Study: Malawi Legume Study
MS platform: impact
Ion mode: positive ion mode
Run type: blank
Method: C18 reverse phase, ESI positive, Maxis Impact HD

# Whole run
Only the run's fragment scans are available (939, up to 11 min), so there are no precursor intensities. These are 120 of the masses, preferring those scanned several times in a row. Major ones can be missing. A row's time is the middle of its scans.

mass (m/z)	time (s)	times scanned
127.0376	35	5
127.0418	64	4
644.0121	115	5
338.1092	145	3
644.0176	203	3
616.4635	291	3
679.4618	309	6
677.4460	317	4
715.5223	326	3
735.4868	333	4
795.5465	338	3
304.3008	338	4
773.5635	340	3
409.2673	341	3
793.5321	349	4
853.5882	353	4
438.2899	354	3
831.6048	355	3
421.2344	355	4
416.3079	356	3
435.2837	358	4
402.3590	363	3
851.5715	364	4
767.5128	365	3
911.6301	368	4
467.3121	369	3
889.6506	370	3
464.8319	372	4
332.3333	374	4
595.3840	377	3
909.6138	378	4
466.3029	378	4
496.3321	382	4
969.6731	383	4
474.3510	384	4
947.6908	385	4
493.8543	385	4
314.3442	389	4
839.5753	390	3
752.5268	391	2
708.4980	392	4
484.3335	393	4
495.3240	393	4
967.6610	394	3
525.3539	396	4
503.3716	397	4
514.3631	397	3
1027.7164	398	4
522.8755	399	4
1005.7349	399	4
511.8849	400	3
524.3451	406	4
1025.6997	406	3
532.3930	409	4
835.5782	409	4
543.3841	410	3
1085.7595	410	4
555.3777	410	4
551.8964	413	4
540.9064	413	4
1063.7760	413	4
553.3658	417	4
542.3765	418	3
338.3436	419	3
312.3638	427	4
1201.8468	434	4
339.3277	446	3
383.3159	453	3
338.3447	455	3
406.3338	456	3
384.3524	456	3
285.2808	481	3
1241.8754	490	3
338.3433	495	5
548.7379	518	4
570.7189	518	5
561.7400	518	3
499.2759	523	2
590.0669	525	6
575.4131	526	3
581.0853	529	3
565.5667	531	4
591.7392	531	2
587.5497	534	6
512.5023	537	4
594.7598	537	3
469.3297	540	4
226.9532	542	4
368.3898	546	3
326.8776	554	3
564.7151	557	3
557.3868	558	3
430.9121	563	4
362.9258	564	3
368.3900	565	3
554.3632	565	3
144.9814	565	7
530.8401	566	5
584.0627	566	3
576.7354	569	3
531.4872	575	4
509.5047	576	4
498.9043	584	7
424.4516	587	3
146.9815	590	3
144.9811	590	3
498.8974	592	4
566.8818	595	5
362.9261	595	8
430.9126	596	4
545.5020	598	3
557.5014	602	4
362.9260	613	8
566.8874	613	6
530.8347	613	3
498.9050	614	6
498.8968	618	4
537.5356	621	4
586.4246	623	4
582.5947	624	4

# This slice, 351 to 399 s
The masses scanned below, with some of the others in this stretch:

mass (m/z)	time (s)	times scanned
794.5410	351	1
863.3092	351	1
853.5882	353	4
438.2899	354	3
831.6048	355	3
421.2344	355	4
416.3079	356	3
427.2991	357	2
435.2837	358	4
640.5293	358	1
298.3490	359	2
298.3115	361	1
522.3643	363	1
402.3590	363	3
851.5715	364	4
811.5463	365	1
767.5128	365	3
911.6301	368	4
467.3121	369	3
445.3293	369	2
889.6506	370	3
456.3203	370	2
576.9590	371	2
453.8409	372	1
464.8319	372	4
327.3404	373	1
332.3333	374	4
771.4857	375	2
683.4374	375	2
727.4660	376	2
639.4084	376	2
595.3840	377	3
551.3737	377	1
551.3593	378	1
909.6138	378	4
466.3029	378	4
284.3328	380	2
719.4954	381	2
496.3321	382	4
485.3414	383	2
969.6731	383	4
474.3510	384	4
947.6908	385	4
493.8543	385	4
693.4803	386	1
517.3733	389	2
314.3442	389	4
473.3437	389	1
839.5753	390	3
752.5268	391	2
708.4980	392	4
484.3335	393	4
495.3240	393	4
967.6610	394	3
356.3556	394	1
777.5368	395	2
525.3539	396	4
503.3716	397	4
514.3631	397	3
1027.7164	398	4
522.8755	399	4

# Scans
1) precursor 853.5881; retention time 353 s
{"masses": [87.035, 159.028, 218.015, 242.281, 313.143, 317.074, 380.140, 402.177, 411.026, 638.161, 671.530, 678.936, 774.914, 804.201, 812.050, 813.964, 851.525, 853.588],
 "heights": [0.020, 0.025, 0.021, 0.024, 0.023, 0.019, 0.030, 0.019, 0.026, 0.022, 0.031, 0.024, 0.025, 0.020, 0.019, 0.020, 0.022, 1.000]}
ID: Ion formula probably C42H86NaO15+. Another ion of the same compound would help confirm this.

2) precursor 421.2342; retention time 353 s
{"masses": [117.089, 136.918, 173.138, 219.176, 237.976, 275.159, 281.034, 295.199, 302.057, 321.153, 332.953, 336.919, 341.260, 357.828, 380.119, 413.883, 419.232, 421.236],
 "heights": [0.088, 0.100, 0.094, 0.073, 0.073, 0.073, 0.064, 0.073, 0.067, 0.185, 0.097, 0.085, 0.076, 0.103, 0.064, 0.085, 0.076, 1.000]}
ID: Ion formula probably C18H39NaO7P+. A better scan would help confirm this.

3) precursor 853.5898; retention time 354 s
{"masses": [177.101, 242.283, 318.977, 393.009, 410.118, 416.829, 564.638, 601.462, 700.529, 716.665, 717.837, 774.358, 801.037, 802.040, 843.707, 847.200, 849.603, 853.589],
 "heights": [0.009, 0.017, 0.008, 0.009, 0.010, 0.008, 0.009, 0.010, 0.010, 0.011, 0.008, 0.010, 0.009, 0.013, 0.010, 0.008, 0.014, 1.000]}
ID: Ion formula probably C42H86NaO15+. Another ion of the same compound would help confirm this.

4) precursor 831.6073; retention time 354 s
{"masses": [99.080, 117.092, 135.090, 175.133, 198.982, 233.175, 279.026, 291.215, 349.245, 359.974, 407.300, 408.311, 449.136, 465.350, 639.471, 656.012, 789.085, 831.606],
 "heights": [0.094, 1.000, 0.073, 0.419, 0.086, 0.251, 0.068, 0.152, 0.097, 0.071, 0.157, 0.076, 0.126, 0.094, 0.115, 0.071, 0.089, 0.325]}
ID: [M+H]+ of C42H86O15; best candidate, uncertain: CC(O)COC(C)COC(C)COC(C)COC(C)COC(C)COC(C)COC(C)COC(C)COC(C)COC(C)COC(C)COC(C)COC(C)CO. Likely class: Organooxygen compounds. A better scan would help confirm this.
Fragment ions:
m/z 831.606 C42H87O15+ (precursor)
m/z 639.471 C33H67O11+
m/z 407.300 C21H43O7+
m/z 291.215 C15H31O5+
m/z 233.175 C12H25O4+
m/z 175.133 C9H19O3+
m/z 117.092 C6H13O2+
m/z 99.080 C6H11O+
Chance of each structure for C42H86O15 [M+H]+:
0.69 CC(O)COC(C)COC(C)COC(C)COC(C)COC(C)COC(C)COC(C)COC(C)COC(C)COC(C)COC(C)COC(C)COC(C)CO
0.31 something else

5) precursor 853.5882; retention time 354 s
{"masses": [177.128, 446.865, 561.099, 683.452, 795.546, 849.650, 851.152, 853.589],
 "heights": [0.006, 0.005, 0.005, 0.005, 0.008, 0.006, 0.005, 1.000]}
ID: Appears at about the same time as scan 4, and together they fit one molecule, C42H86O15, as [M+H]+ there and [M+Na]+ here. So this ion is probably C42H86NaO15+.

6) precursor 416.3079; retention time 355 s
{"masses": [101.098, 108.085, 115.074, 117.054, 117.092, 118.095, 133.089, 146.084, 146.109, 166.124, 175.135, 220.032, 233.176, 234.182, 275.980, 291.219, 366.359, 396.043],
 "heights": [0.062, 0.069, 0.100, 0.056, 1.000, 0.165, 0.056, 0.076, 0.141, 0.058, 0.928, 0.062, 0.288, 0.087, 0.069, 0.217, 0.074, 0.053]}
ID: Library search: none. No confident formula. By mass alone: 166.124 C10H16NO+, 117.092 C6H13O2+, 117.054 C5H9O3+.

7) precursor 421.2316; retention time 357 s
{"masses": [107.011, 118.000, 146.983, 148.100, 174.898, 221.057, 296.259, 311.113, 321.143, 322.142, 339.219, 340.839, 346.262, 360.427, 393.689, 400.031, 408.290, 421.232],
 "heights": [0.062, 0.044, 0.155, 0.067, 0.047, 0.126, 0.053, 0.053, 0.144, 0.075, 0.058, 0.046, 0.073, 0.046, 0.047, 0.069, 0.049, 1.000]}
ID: [M+Na]+ of C18H39O7P; best candidate, uncertain: Tri(butoxyethyl)phosphate, CCCCOCCOP(=O)(OCCOCCCC)OCCOCCCC.

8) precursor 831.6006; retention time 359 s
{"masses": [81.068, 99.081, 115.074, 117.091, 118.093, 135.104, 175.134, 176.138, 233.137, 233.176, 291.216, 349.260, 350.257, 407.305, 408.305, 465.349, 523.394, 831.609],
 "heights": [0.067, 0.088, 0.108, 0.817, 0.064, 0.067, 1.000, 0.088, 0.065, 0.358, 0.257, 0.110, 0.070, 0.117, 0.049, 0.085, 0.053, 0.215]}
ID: Likely CC(O)COC(C)COC(C)COC(C)COC(C)COC(C)COC(C)COC(C)COC(C)COC(C)COC(C)COC(C)COC(C)COC(C)CO (C42H86O15, [M+H]+). Likely class: Organooxygen compounds.
Fragment ions:
m/z 831.609 C42H87O15+ (precursor)
m/z 349.260 C18H37O6+
m/z 291.216 C15H31O5+
m/z 233.176 C12H25O4+
m/z 233.137 C11H21O5+
m/z 175.134 C9H19O3+
m/z 117.091 C6H13O2+
m/z 99.081 C6H11O+
Chance of each structure for C42H86O15 [M+H]+:
0.74 CC(O)COC(C)COC(C)COC(C)COC(C)COC(C)COC(C)COC(C)COC(C)COC(C)COC(C)COC(C)COC(C)COC(C)CO
0.26 something else

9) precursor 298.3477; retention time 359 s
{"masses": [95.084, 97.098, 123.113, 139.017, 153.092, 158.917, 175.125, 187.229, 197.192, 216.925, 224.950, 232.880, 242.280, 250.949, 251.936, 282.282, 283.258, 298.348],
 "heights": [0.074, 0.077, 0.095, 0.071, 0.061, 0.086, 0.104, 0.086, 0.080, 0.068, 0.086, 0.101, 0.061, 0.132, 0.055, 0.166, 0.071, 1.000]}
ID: Ion formula probably C20H44N+.

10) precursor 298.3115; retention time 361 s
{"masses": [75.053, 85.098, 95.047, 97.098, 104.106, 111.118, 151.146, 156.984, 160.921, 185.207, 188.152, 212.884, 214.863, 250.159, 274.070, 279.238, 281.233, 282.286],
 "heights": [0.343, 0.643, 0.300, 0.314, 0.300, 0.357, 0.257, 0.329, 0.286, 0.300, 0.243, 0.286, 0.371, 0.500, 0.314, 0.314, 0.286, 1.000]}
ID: Ion formula probably C19H40NO+. A better scan would help confirm this.

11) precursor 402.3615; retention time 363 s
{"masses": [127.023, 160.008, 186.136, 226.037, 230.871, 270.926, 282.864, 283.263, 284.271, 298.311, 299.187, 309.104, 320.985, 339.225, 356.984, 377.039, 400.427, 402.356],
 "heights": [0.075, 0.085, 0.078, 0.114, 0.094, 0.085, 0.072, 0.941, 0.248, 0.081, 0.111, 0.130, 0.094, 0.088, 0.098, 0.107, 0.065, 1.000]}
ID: Ion formula probably C23H48NO4+. A better scan would help confirm this.
Fragment ions:
m/z 402.356 C23H48NO4+ (precursor)
m/z 298.311 C19H40NO+
m/z 283.263 C18H35O2+
Chance of each structure:
0.43 2-hexadecanoyloxyethyl-bis(2-hydroxyethyl)-methylazanium, CCCCCCCCCCCCCCCC(=O)OCC[N+](C)(CCO)CCO as [M]+
0.03 2-[2-[2-(methylamino)ethoxy]ethoxy]ethyl hexadecanoate, CCCCCCCCCCCCCCCC(=O)OCCOCCOCCNC as [M+H]+
0.54 something else

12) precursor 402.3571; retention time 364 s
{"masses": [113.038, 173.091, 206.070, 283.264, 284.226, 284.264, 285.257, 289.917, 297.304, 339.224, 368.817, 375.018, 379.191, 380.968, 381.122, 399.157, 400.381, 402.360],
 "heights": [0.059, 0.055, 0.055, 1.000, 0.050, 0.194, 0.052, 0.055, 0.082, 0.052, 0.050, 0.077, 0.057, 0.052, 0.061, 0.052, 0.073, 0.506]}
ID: Ion formula probably C23H48NO4+.
Fragment ions:
m/z 402.360 C23H48NO4+ (precursor)
m/z 285.257 C21H33+
m/z 283.264 C18H35O2+

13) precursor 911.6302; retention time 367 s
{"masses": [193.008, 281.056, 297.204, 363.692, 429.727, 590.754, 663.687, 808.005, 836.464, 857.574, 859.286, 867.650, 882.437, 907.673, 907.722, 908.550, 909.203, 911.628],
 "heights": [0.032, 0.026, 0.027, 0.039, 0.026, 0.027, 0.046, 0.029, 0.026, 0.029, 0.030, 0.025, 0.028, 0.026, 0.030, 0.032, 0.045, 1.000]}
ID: Ion formula probably C45H92NaO16+. Another ion of the same compound would help confirm this.

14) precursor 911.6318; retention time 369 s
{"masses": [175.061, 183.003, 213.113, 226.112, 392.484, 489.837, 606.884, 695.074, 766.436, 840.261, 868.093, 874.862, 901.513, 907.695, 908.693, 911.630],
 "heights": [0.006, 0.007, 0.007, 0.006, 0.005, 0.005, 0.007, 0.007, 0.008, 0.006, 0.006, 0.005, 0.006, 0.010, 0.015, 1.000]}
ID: Ion formula probably C45H92NaO16+. Another ion of the same compound would help confirm this.

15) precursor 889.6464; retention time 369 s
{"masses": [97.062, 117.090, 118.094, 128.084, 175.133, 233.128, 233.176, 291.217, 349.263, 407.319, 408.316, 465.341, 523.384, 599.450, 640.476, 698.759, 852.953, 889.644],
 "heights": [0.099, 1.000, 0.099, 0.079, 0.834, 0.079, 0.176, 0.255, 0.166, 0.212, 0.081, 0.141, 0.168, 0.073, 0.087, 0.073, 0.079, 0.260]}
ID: Likely CC(O)COC(C)COC(C)COC(C)COC(C)COC(C)COC(C)COC(C)COC(C)COC(C)COC(C)COC(C)COC(C)COC(C)COC(C)CO (C45H92O16, [M+H]+). Likely class: Organooxygen compounds.
Fragment ions:
m/z 889.644 C45H93O16+ (precursor)
m/z 523.384 C27H55O9+
m/z 465.341 C24H49O8+
m/z 407.319 C25H43O4+
m/z 291.217 C15H31O5+
m/z 233.176 C12H25O4+
m/z 175.133 C9H19O3+
m/z 117.090 C6H13O2+
Chance of each structure for C45H92O16 [M+H]+:
0.71 CC(O)COC(C)COC(C)COC(C)COC(C)COC(C)COC(C)COC(C)COC(C)COC(C)COC(C)COC(C)COC(C)COC(C)COC(C)CO
0.29 something else

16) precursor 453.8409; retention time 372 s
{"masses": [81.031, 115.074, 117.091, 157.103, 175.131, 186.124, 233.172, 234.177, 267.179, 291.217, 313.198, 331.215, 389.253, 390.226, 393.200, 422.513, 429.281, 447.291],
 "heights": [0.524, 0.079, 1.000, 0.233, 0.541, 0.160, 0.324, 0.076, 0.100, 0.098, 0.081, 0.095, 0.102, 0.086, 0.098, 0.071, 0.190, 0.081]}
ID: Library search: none. No confident formula.

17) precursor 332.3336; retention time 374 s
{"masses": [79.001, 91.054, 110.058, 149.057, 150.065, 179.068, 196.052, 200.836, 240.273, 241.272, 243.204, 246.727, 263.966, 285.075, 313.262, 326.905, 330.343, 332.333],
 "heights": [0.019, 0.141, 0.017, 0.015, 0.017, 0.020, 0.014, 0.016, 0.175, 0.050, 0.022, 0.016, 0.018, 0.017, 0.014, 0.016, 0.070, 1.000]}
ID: Ion formula probably C23H42N+.

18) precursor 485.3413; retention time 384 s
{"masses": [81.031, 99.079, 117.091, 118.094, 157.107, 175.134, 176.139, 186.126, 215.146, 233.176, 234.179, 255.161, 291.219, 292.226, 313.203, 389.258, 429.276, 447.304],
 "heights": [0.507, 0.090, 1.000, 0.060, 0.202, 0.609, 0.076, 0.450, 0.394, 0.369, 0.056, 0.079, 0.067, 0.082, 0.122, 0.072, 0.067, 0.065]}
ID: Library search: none. Candidate ion formulas, none certain: C26H49N2O4S+, score 0.24.

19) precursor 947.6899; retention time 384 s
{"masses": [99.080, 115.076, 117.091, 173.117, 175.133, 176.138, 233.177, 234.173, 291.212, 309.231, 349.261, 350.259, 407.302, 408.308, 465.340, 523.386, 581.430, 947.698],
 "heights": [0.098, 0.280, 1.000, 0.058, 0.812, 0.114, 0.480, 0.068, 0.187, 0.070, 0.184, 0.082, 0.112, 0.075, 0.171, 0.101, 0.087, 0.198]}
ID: Likely CC(O)COC(C)COC(C)COC(C)COC(C)COC(C)COC(C)COC(C)COC(C)COC(C)COC(C)COC(C)COC(C)COC(C)COC(C)COC(C)CO (C48H98O17, [M+H]+). Likely class: Organooxygen compounds.
Fragment ions:
m/z 947.698 C48H99O17+ (precursor)
m/z 581.430 C30H61O10+
m/z 523.386 C27H55O9+
m/z 465.340 C24H49O8+
m/z 407.302 C21H43O7+
m/z 349.261 C18H37O6+
m/z 291.212 C22H27+
m/z 233.177 C12H25O4+
m/z 175.133 C9H19O3+
m/z 173.117 C9H17O3+
m/z 117.091 C6H13O2+
m/z 115.076 C6H11O2+
m/z 99.080 C6H11O+
Chance of each structure for C48H98O17 [M+H]+:
0.71 CC(O)COC(C)COC(C)COC(C)COC(C)COC(C)COC(C)COC(C)COC(C)COC(C)COC(C)COC(C)COC(C)COC(C)COC(C)COC(C)CO
0.29 something else

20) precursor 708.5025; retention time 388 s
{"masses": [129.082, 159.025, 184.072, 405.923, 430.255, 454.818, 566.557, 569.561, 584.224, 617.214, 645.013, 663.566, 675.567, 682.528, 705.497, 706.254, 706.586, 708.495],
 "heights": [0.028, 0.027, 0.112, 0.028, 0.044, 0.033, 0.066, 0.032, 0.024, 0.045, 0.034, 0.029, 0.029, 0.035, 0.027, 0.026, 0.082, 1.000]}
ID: Ion formula probably C40H71NO7P+. A better scan would help confirm this.

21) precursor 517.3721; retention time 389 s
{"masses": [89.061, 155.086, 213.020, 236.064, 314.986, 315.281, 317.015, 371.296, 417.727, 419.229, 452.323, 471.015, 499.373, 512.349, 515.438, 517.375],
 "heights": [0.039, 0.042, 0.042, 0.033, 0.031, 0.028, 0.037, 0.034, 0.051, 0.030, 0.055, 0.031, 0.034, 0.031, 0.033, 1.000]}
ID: The ion is C26H54NaO8+. Another ion of the same compound would help confirm this.

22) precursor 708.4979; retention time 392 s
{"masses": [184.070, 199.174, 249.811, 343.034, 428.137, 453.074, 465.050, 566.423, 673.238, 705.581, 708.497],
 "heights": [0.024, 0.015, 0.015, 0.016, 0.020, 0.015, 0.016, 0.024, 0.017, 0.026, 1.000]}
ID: Ion formula probably C40H71NO7P+.

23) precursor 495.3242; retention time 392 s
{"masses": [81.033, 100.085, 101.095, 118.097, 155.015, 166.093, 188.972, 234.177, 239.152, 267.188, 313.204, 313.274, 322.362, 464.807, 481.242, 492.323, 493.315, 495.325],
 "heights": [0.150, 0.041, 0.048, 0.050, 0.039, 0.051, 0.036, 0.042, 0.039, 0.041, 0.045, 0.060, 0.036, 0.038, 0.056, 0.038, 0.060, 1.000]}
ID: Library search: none. No confident formula. By mass alone: 118.097 C4H12N3O+.

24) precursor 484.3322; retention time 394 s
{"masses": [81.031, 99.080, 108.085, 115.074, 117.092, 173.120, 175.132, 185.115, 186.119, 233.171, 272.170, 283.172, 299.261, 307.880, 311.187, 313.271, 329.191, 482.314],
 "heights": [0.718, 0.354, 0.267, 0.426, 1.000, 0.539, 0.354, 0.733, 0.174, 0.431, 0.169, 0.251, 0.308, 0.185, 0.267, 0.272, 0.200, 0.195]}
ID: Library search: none. No confident formula. By mass alone: 117.092 C6H13O2+.

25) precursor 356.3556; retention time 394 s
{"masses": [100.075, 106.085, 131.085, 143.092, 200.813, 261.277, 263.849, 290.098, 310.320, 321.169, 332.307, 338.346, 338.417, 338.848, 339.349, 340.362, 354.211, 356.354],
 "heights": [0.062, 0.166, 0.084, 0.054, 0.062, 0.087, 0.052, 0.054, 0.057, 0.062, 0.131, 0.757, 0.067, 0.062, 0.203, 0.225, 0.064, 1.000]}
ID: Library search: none. No confident formula. Precursor loses H2O to 338.346. By mass alone: 143.092 C5H11N4O+, 106.085 C4H12NO2+.

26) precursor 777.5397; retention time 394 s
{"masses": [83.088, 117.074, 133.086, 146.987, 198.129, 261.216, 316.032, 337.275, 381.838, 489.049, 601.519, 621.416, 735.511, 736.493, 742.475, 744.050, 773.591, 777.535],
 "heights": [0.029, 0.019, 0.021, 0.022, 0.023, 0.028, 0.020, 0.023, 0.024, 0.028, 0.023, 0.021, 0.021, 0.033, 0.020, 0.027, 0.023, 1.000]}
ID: Ion formula probably C40H78N2O10P+. A better scan would help confirm this.

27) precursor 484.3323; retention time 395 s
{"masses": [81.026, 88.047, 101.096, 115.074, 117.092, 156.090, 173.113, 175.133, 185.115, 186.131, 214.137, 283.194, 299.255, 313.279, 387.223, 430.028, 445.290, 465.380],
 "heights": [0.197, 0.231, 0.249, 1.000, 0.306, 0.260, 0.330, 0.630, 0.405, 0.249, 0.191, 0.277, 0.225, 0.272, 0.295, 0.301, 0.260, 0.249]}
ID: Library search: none. No confident formula. By mass alone: 117.092 C6H13O2+.

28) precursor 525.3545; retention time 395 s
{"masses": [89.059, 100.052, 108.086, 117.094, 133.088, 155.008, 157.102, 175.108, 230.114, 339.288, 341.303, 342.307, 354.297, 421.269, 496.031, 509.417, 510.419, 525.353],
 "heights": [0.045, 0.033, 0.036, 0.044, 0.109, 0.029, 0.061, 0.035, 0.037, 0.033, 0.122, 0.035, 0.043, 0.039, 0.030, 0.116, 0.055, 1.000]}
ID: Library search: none. No confident formula. By mass alone: 157.102 C12H13+, 89.059 C4H9O2+. Commonly read as 89.059 (polyethylene glycol unit), though other structures fit.

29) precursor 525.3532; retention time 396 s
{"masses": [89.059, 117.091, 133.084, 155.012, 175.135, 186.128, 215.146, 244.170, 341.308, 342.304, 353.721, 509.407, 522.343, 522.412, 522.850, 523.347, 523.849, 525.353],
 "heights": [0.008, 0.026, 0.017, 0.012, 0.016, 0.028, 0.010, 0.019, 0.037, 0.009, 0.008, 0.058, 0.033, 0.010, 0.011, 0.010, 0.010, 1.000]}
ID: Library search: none. No confident formula. By mass alone: 89.059 C4H9O2+.

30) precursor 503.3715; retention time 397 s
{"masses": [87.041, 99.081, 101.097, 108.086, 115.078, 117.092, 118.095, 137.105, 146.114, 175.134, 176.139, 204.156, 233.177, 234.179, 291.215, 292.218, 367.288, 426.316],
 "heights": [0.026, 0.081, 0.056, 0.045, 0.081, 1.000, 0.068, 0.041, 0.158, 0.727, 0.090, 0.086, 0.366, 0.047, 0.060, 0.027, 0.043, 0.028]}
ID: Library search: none. No confident formula. By mass alone: 117.092 C6H13O2+, 101.097 C6H13O+, 99.081 C6H11O+.

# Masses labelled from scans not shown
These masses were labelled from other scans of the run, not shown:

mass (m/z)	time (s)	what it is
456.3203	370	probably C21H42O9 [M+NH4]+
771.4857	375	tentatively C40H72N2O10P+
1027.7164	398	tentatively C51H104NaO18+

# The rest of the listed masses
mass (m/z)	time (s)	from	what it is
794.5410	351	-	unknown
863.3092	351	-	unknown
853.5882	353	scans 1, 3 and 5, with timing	probably [M+Na]+ of the molecule that gives 831.6048 (C42H86O15), usually a lab contaminant
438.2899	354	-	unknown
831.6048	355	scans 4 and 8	likely CC(O)COC(C)COC(C)COC(C)COC(C)COC(C)COC(C)COC(C)COC(C)COC(C)COC(C)COC(C)COC(C)COC(C)CO, C42H86O15 [M+H]+, usually a lab contaminant
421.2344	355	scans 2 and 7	tentatively Tri(butoxyethyl)phosphate, C18H39O7P [M+Na]+, usually a lab contaminant
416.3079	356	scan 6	unknown
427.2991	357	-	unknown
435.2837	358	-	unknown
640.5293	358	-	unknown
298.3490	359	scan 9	tentatively C20H44N+
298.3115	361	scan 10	tentatively C19H40NO+
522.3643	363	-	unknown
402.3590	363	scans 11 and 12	tentatively C23H48NO4+
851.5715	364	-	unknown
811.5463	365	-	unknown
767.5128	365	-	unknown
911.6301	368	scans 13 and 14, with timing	probably [M+Na]+ of the molecule that gives 889.6506 (C45H92O16), usually a lab contaminant
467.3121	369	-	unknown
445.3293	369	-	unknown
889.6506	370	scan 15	likely CC(O)COC(C)COC(C)COC(C)COC(C)COC(C)COC(C)COC(C)COC(C)COC(C)COC(C)COC(C)COC(C)COC(C)COC(C)CO, C45H92O16 [M+H]+, usually a lab contaminant
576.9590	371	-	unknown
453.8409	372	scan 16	unknown
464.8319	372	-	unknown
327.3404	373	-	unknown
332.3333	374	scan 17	tentatively C23H42N+
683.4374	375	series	probably an ethoxylated polymer, one of a series 44.026 Da apart in neutral mass
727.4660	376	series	probably an ethoxylated polymer, one of a series 44.026 Da apart in neutral mass
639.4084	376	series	probably an ethoxylated polymer, one of a series 44.026 Da apart in neutral mass
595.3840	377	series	probably an ethoxylated polymer, one of a series 44.026 Da apart in neutral mass
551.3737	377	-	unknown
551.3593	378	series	probably an ethoxylated polymer, one of a series 44.026 Da apart in neutral mass
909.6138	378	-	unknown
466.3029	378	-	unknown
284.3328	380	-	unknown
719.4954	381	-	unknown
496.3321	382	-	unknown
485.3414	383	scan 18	unknown
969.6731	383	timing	probably [M+Na]+ of the molecule that gives 947.6908 (C48H98O17), usually a lab contaminant
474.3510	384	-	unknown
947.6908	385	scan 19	likely CC(O)COC(C)COC(C)COC(C)COC(C)COC(C)COC(C)COC(C)COC(C)COC(C)COC(C)COC(C)COC(C)COC(C)COC(C)COC(C)CO, C48H98O17 [M+H]+, usually a lab contaminant
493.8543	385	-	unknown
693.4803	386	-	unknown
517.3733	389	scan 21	probably C26H54NaO8+
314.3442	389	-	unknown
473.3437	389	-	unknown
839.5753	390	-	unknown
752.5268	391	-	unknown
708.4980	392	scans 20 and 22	tentatively C40H71NO7P+
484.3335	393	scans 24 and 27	unknown
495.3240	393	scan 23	unknown
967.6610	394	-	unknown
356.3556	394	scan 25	unknown
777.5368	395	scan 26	tentatively C40H78N2O10P+
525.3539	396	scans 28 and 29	unknown
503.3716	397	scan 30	unknown
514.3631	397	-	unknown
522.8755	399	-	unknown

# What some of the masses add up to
- At 355 s, 2 masses probably come from one molecule, likely CC(O)COC(C)COC(C)COC(C)COC(C)COC(C)COC(C)COC(C)COC(C)COC(C)COC(C)COC(C)COC(C)COC(C)CO (C42H86O15), usually a lab contaminant: 831.6048 [M+H]+ and 853.5882 [M+Na]+.
- At 370 s, 2 masses probably come from one molecule, likely CC(O)COC(C)COC(C)COC(C)COC(C)COC(C)COC(C)COC(C)COC(C)COC(C)COC(C)COC(C)COC(C)COC(C)COC(C)CO (C45H92O16), usually a lab contaminant: 889.6506 [M+H]+ and 911.6301 [M+Na]+.
- At 385 s, 2 masses probably come from one molecule, likely CC(O)COC(C)COC(C)COC(C)COC(C)COC(C)COC(C)COC(C)COC(C)COC(C)COC(C)COC(C)COC(C)COC(C)COC(C)COC(C)CO (C48H98O17), usually a lab contaminant: 947.6908 [M+H]+ and 969.6731 [M+Na]+.